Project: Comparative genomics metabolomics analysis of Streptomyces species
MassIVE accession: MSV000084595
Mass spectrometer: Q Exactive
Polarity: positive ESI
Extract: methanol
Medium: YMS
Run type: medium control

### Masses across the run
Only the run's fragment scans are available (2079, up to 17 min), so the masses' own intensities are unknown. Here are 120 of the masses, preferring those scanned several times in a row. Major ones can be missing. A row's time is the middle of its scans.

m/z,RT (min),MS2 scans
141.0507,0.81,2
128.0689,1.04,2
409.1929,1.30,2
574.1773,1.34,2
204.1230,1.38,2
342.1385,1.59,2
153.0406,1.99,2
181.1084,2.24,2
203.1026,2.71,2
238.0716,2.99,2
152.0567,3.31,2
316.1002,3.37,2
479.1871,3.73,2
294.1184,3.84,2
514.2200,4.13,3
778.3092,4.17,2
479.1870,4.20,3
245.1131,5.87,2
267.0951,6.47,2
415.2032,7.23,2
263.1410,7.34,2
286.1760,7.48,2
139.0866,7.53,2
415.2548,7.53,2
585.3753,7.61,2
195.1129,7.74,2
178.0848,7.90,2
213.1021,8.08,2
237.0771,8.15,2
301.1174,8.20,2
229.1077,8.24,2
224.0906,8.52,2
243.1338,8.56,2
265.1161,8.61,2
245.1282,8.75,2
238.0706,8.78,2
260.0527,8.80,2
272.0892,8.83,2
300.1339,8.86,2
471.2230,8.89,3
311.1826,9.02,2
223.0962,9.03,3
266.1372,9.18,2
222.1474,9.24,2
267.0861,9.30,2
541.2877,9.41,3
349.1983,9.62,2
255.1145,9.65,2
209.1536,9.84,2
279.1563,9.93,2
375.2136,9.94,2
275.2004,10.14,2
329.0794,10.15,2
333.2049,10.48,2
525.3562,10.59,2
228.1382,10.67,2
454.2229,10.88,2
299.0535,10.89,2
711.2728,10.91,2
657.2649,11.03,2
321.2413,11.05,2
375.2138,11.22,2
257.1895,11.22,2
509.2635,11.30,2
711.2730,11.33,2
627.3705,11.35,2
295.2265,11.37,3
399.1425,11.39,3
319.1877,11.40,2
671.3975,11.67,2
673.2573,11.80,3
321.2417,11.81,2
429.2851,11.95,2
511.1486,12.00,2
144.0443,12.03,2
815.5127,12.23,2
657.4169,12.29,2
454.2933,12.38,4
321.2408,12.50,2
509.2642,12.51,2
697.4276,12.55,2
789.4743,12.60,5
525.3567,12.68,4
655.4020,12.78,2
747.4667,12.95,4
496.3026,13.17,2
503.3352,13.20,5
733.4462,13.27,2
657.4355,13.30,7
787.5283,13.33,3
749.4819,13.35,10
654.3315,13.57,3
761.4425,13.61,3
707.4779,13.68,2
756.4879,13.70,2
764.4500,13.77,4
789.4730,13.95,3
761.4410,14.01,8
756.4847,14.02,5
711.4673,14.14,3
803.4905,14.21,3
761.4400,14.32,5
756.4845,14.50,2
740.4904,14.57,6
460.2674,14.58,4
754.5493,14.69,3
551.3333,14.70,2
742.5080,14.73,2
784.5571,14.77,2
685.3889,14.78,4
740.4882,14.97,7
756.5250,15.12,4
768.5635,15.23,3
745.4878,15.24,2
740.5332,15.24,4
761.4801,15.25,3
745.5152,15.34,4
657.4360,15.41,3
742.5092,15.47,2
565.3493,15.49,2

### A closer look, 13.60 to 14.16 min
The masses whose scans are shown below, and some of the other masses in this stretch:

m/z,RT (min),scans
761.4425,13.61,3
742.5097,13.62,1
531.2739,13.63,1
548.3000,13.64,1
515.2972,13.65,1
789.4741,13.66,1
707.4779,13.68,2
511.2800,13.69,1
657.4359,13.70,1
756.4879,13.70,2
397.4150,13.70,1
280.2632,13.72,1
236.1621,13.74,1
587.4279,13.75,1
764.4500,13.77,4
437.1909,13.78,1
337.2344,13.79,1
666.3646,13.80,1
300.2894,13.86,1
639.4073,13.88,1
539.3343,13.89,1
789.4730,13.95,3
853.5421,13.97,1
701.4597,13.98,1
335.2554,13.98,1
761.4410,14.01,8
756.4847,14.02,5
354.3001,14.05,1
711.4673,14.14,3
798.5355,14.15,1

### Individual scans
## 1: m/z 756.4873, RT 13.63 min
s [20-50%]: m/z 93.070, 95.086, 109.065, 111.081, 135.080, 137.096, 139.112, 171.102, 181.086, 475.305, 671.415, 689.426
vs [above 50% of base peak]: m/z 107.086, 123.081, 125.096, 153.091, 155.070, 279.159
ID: Ion C40H70NO12+, likely [M+NH4]+ of C40H66O12; structure open. Confidence 0.90.
Peak formulas, by exact mass:
  689.426: C39H61O10+
  671.415: C39H59O9+
  475.305: C28H43O6+
  279.159: C16H23O4+
  181.086: C10H13O3+
  171.102: C9H15O3+
  155.070: C8H11O3+
  153.091: C9H13O2+
  139.112: C9H15O+
  137.096: C9H13O+
  135.080: C9H11O+
  125.096: C8H13O+
  123.081: C8H11O+
  111.081: C7H11O+
  109.065: C7H9O+
  107.086: C8H11+
  95.086: C7H11+
  93.070: C7H9+

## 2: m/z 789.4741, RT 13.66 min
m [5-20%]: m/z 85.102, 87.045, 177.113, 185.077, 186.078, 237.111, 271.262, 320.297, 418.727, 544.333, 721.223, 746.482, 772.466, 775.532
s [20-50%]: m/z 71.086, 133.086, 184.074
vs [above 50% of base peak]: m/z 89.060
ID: Best ion formula, uncertain: C42H70NaO12+. Another ion of the same compound would help confirm this. Confidence 0.64.
Peak formulas, by exact mass:
  87.045: C4H7O2+
  85.102: C6H13+
  71.086: C5H11+

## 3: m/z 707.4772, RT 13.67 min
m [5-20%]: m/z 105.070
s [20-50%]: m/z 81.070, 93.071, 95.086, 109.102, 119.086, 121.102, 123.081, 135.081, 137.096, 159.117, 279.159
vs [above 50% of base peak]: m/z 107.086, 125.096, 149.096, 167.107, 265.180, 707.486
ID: Ranked ion formulas (unconfirmed): C37H73O8P2+ 0.53. If right, neutral C37H72O8P2, [M+H]+. If C37H73O8P2+: peaks explained: 279.159 C16H23O4+, 265.180 C16H25O3+, 167.107 C10H15O2+, 159.117 C12H15+, 149.096 C10H13O+, 137.096 C9H13O+, 135.081 C9H11O+, 125.096 C8H13O+, 123.081 C8H11O+, 121.102 C9H13+, 119.086 C9H11+, 109.102 C8H13+, 107.086 C8H11+, 105.070 C8H9+, 95.086 C7H11+, 93.071 C7H9+, 81.070 C6H9+.

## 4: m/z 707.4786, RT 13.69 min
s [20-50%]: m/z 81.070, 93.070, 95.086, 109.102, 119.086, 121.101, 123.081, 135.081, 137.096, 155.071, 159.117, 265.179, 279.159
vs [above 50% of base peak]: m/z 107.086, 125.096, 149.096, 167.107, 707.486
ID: Ranked ion formulas (unconfirmed): C46H63N2O4+ 0.11. Low-mass fragments fit 159.117 C12H15+, 155.071 C8H11O3+, 149.096 C10H13O+, 137.096 C9H13O+, 135.081 C9H11O+, 125.096 C8H13O+, 123.081 C8H11O+, 121.101 C9H13+, 119.086 C9H11+, 109.102 C8H13+, 107.086 C8H11+, 95.086 C7H11+, 93.070 C7H9+, 81.070 C6H9+.

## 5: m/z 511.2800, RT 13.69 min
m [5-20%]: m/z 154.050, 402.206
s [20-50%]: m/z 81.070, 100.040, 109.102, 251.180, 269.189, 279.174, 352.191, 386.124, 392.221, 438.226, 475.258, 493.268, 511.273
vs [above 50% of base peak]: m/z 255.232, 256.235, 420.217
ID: Ion C29H39N2O6+, likely [M+H]+ of C29H38N2O6; structure open. Confidence 0.94.
Peak formulas, by exact mass:
  420.217: C26H30NO4+ loss of C3H9NO2
  402.206: C23H30O6+•
  392.221: C22H32O6+•
  352.191: C22H26NO3+
  279.174: C20H23O+
  255.232: C16H31O2+
  251.180: C19H23+
  154.050: C7H8NO3+
  109.102: C8H13+
  100.040: C4H6NO2+
  81.070: C6H9+

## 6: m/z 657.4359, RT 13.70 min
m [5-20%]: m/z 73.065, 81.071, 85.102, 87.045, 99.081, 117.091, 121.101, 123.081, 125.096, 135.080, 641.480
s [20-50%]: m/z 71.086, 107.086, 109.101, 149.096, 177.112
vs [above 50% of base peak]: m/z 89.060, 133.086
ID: Ion C39H61O8+, likely [M+H]+ of C39H60O8; structure open. This scan alone may not settle the call. Confidence 0.73.
Peak formulas, by exact mass:
  149.096: C10H13O+
  135.080: C9H11O+
  125.096: C8H13O+
  123.081: C8H11O+
  121.101: C9H13+
  117.091: C6H13O2+
  109.101: C8H13+
  107.086: C8H11+
  99.081: C6H11O+
  87.045: C4H7O2+
  85.102: C6H13+
  81.071: C6H9+
  73.065: C4H9O+
  71.086: C5H11+
Ranked candidates for C39H60O8 [M+H]+:
  C=CC=CCCC1OC2CCC3(C)OC4C(O)CC5(C)OC(CCC=C(C)C(C)=CC=O)C(C)CC5OC4CC3OC2CCC1(C)O (21%)
  C=CC=CCCC1CC(C)(O)CC2OC3CC4OC5CC(C)C(CCC=C(C)C(C)=CC=O)OC5(C)CC(O)C4OC3(C)CCC2O1 (6%)
  something else (73%)

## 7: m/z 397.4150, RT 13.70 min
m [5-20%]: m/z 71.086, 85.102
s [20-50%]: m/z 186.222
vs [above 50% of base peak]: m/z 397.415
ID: Ion C25H53N2O+, likely [M+H]+ of C25H52N2O; structure open. Confidence 0.99.
Peak formulas, by exact mass:
  397.415: C25H53N2O+ (precursor)
  186.222: C12H28N+
  85.102: C6H13+
  71.086: C5H11+
Ranked candidates for C25H52N2O [M+H]+:
  1,3-didodecylurea, CCCCCCCCCCCCNC(=O)NCCCCCCCCCCCC (49%)
  something else (51%)

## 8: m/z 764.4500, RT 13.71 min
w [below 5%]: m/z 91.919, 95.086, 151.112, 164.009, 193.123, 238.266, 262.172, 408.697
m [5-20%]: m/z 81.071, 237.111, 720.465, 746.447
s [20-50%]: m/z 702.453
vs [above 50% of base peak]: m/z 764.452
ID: Low-mass fragments fit 151.112 C10H15O+, 95.086 C7H11+.

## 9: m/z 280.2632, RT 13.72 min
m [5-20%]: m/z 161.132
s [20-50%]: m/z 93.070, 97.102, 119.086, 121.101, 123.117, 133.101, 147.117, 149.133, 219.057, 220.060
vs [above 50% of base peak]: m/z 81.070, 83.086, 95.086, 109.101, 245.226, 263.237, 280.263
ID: Likely the lipid FA 18:2 amide (C18H33NO, [M+H]+). Confidence 0.78.
Peak formulas, by exact mass:
  280.263: C18H34NO+ (precursor)
  263.237: C18H31O+ loss of NH3
  245.226: C18H29+ loss of H2O + NH3
  149.133: C11H17+
  147.117: C11H15+
  133.101: C10H13+
  123.117: C9H15+
  121.101: C9H13+
  119.086: C9H11+
  109.101: C8H13+
  97.102: C7H13+
  95.086: C7H11+
  93.070: C7H9+
  83.086: C6H11+
  81.070: C6H9+

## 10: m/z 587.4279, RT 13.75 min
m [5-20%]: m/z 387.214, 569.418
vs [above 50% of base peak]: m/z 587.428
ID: Best ion formula, uncertain: C34H60NaO6+. Confidence 0.82.
Peak formulas, by exact mass:
  587.428: C34H60NaO6+ (precursor)
  569.418: C34H58NaO5+ loss of H2O
  387.214: C21H32NaO5+

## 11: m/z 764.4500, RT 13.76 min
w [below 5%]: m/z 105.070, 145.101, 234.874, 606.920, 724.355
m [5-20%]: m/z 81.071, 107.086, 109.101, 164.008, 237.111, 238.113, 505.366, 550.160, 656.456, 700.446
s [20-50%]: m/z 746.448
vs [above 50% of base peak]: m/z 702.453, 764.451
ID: Low-mass fragments fit 109.101 C8H13+, 105.070 C8H9+.

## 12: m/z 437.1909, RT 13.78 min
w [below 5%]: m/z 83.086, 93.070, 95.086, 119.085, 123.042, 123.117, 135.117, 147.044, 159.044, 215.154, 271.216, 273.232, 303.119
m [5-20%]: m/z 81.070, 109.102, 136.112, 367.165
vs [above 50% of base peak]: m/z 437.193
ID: Low-mass fragments fit 136.112 C9H14N+, 135.117 C10H15+, 123.117 C9H15+, 109.102 C8H13+, 95.086 C7H11+, 93.070 C7H9+, 83.086 C6H11+, 81.070 C6H9+.

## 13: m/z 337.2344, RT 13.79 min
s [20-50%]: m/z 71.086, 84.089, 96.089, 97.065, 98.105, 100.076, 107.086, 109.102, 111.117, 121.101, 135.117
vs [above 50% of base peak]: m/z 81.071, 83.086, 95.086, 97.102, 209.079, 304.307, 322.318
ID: Low-mass fragments fit 135.117 C10H15+, 121.101 C9H13+, 111.117 C8H15+, 109.102 C8H13+, 107.086 C8H11+, 100.076 C5H10NO+, 97.102 C7H13+, 95.086 C7H11+, 83.086 C6H11+.

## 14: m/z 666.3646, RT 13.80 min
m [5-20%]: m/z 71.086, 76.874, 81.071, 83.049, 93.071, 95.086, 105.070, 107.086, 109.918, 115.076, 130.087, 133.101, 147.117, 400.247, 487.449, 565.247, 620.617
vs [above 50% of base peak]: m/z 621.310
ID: Low-mass fragments fit 147.117 C11H15+, 133.101 C10H13+, 130.087 C6H12NO2+, 115.076 C6H11O2+, 107.086 C8H11+, 105.070 C8H9+, 95.086 C7H11+, 83.049 C5H7O+.

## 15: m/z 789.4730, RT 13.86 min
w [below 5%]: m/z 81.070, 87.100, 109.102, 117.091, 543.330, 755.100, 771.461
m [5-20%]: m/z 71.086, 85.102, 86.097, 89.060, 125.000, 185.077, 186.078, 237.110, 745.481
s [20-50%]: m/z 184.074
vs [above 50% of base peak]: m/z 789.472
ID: Low-mass fragments fit 117.091 C6H13O2+, 109.102 C8H13+, 89.060 C4H9O2+, 86.097 C5H12N+, 81.070 C6H9+, 71.086 C5H11+.

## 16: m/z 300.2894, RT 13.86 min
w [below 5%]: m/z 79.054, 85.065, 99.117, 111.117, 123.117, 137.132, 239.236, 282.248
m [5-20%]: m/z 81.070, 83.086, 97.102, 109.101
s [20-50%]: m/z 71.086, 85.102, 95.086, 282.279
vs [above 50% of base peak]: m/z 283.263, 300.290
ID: Likely Palmitoylethanolamide, CCCCCCCCCCCCCCCC(=O)NCCO or a close isomer (C18H37NO2, [M+H]+). Confidence 0.75. Class: Organonitrogen compounds.
Peak formulas, by exact mass:
  300.290: C18H38NO2+ (precursor)
  283.263: C18H35O2+ loss of NH3
  282.279: C18H36NO+ loss of H2O
  239.236: C16H31O+ loss of C2H7NO
  123.117: C9H15+
  109.101: C8H13+
  97.102: C7H13+
  95.086: C7H11+
  85.102: C6H13+
  83.086: C6H11+
  81.070: C6H9+
  71.086: C5H11+

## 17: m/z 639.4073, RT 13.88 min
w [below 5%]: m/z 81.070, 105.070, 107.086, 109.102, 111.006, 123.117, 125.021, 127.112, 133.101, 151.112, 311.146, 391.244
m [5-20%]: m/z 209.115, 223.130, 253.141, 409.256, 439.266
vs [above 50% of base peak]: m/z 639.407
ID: Ranked ion formulas (unconfirmed): C33H60NaO10+ 0.51. If right, neutral C33H60O10, [M+Na]+. If C33H60NaO10+: peaks explained: 439.266 C22H40NaO7+, 409.256 C21H38NaO6+, 253.141 C12H22NaO4+, 223.130 C11H20NaO3+, 209.115 C10H18NaO3+, 151.112 C10H15O+, 133.101 C10H13+, 127.112 C8H15O+, 125.021 C4H6NaO3+, 111.006 C3H4NaO3+, 109.102 C8H13+, 81.070 C6H9+.

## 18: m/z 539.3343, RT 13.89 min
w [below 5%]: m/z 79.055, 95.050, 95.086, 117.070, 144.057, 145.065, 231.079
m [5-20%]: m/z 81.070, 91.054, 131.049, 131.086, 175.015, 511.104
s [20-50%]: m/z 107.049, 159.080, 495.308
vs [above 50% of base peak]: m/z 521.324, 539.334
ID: Ion C31H48NaO6+, likely [M+Na]+ of C31H48O6; structure open. Confidence 0.77.
Peak formulas, by exact mass:
  539.334: C31H48NaO6+ (precursor)
  521.324: C31H46NaO5+ loss of H2O
  495.308: C29H44NaO5+ loss of C2H4O
  159.080: C11H11O+
  145.065: C10H9O+
  131.086: C10H11+
  131.049: C9H7O+
  117.070: C9H9+
  107.049: C7H7O+
  95.086: C7H11+
  95.050: C6H7O+
  91.054: C7H7+
  81.070: C6H9+
  79.055: C6H7+

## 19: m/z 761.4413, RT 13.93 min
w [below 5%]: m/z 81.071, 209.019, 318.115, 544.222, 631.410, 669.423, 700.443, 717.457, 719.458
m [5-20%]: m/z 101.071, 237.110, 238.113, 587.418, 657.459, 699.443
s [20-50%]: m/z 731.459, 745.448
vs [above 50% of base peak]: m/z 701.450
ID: Best ion formula, uncertain: C40H66NaO12+. Another ion of the same compound would help confirm this. Confidence 0.59.
Peak formulas, by exact mass:
  701.450: C37H65O12+ loss of C3HNa
  657.459: C36H65O10+
  587.418: C32H59O9+
  237.110: C11H18NaO4+

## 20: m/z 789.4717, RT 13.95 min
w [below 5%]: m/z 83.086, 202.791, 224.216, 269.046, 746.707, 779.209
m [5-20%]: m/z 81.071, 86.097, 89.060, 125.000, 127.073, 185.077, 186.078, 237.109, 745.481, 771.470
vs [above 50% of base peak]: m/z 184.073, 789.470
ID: Low-mass fragments fit 89.060 C4H9O2+, 86.097 C5H12N+, 83.086 C6H11+.

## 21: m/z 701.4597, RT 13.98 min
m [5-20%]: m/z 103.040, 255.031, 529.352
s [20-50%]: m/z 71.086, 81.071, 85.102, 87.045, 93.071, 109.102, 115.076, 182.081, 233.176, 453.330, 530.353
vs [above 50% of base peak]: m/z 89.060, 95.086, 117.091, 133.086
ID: Low-mass fragments fit 133.086 C6H13O3+, 117.091 C6H13O2+, 109.102 C8H13+, 89.060 C4H9O2+.

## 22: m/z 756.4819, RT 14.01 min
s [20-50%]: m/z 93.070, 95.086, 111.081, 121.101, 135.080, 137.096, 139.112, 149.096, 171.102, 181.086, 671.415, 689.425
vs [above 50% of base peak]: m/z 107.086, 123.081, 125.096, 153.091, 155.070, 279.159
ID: Ranked ion formulas (unconfirmed): C40H71NO10P+ 0.41. Low-mass fragments fit 171.102 C9H15O3+, 155.070 C8H11O3+, 149.096 C10H13O+, 139.112 C9H15O+, 137.096 C9H13O+, 135.080 C9H11O+, 125.096 C8H13O+, 123.081 C8H11O+, 121.101 C9H13+, 111.081 C7H11O+, 107.086 C8H11+, 95.086 C7H11+, 93.070 C7H9+.

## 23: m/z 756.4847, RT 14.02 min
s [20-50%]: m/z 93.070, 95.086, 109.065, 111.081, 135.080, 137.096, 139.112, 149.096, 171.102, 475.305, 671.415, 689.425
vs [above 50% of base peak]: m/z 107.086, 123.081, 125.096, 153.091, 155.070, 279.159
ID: Low-mass fragments fit 171.102 C9H15O3+, 155.070 C8H11O3+, 149.096 C10H13O+, 139.112 C9H15O+, 137.096 C9H13O+, 135.080 C9H11O+, 125.096 C8H13O+, 123.081 C8H11O+, 111.081 C7H11O+, 109.065 C7H9O+, 107.086 C8H11+, 95.086 C7H11+, 93.070 C7H9+.

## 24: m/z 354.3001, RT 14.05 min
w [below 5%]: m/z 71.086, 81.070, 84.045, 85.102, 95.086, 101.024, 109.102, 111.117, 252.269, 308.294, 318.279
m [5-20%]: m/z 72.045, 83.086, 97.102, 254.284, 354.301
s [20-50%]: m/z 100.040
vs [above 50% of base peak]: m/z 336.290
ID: Ion C21H40NO3+, likely [M+H]+ of C21H39NO3; structure open. Confidence 0.80. Class: Fatty Acyls.
Peak formulas, by exact mass:
  354.301: C21H40NO3+ (precursor)
  336.290: C21H38NO2+ loss of H2O
  254.284: C17H36N+
  100.040: C4H6NO2+
  97.102: C7H13+
  83.086: C6H11+
  72.045: C3H6NO+
Ranked candidates for C21H39NO3 [M+H]+:
  CCCCCCCCC=CCCCCCCCNC(=O)CCC(=O)O (in silico) (20%)
  something else (80%)

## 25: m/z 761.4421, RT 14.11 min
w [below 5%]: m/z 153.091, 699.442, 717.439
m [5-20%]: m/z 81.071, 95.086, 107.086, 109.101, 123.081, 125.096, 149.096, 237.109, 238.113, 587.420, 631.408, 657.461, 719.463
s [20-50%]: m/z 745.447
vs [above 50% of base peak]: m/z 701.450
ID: Best ion formula, uncertain: C40H66NaO12+. Another ion of the same compound would help confirm this. Confidence 0.69.
Peak formulas, by exact mass:
  701.450: C37H65O12+ loss of C3HNa
  631.408: C33H59O11+
  153.091: C9H13O2+
  149.096: C10H13O+
  125.096: C8H13O+
  123.081: C8H11O+
  109.101: C8H13+
  107.086: C8H11+
  95.086: C7H11+
  81.071: C6H9+

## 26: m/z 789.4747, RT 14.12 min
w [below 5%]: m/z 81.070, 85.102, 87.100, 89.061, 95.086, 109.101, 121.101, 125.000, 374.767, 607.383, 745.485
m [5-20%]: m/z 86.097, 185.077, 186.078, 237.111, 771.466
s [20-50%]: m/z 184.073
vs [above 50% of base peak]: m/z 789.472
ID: Neutral losses: H2O to 771.466, CO2 to 745.485. Low-mass fragments fit 121.101 C9H13+, 109.101 C8H13+, 95.086 C7H11+, 81.070 C6H9+.

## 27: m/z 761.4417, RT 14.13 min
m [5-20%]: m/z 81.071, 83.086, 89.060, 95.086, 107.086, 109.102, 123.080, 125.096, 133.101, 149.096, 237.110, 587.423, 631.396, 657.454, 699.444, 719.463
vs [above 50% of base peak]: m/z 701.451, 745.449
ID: Best ion formula, uncertain: C40H66NaO12+. Another ion of the same compound would help confirm this.

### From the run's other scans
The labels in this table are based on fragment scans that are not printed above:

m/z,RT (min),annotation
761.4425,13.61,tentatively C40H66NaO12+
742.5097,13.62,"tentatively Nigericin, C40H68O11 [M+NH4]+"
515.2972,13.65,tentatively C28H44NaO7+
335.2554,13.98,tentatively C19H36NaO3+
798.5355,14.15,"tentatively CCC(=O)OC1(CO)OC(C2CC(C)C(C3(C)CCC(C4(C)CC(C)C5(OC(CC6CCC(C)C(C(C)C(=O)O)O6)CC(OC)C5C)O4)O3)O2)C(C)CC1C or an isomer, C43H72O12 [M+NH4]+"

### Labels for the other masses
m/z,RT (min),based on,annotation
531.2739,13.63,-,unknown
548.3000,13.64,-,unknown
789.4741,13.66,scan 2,tentatively C42H70NaO12+
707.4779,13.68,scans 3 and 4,unknown
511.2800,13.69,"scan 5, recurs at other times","probably C29H38N2O6 [M+H]+ (perhaps background, or a peak's tail)"
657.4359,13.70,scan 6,probably C39H60O8 [M+H]+
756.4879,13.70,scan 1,probably C40H66O12 [M+NH4]+
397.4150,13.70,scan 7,probably C25H52N2O [M+H]+
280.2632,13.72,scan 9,"likely FA 18:2 amide, C18H33NO [M+H]+"
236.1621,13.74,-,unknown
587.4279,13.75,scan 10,tentatively C34H60NaO6+
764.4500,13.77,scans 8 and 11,unknown
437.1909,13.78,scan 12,unknown
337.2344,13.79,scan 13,unknown
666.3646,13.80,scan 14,unknown
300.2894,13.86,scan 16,"likely Palmitoylethanolamide or an isomer, C18H37NO2 [M+H]+"
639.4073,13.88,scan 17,unknown
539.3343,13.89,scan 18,probably C31H48O6 [M+Na]+
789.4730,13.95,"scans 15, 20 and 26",unknown
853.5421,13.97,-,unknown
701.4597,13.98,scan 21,unknown
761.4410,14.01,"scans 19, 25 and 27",tentatively C40H66NaO12+
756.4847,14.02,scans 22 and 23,unknown
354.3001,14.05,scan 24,probably C21H39NO3 [M+H]+
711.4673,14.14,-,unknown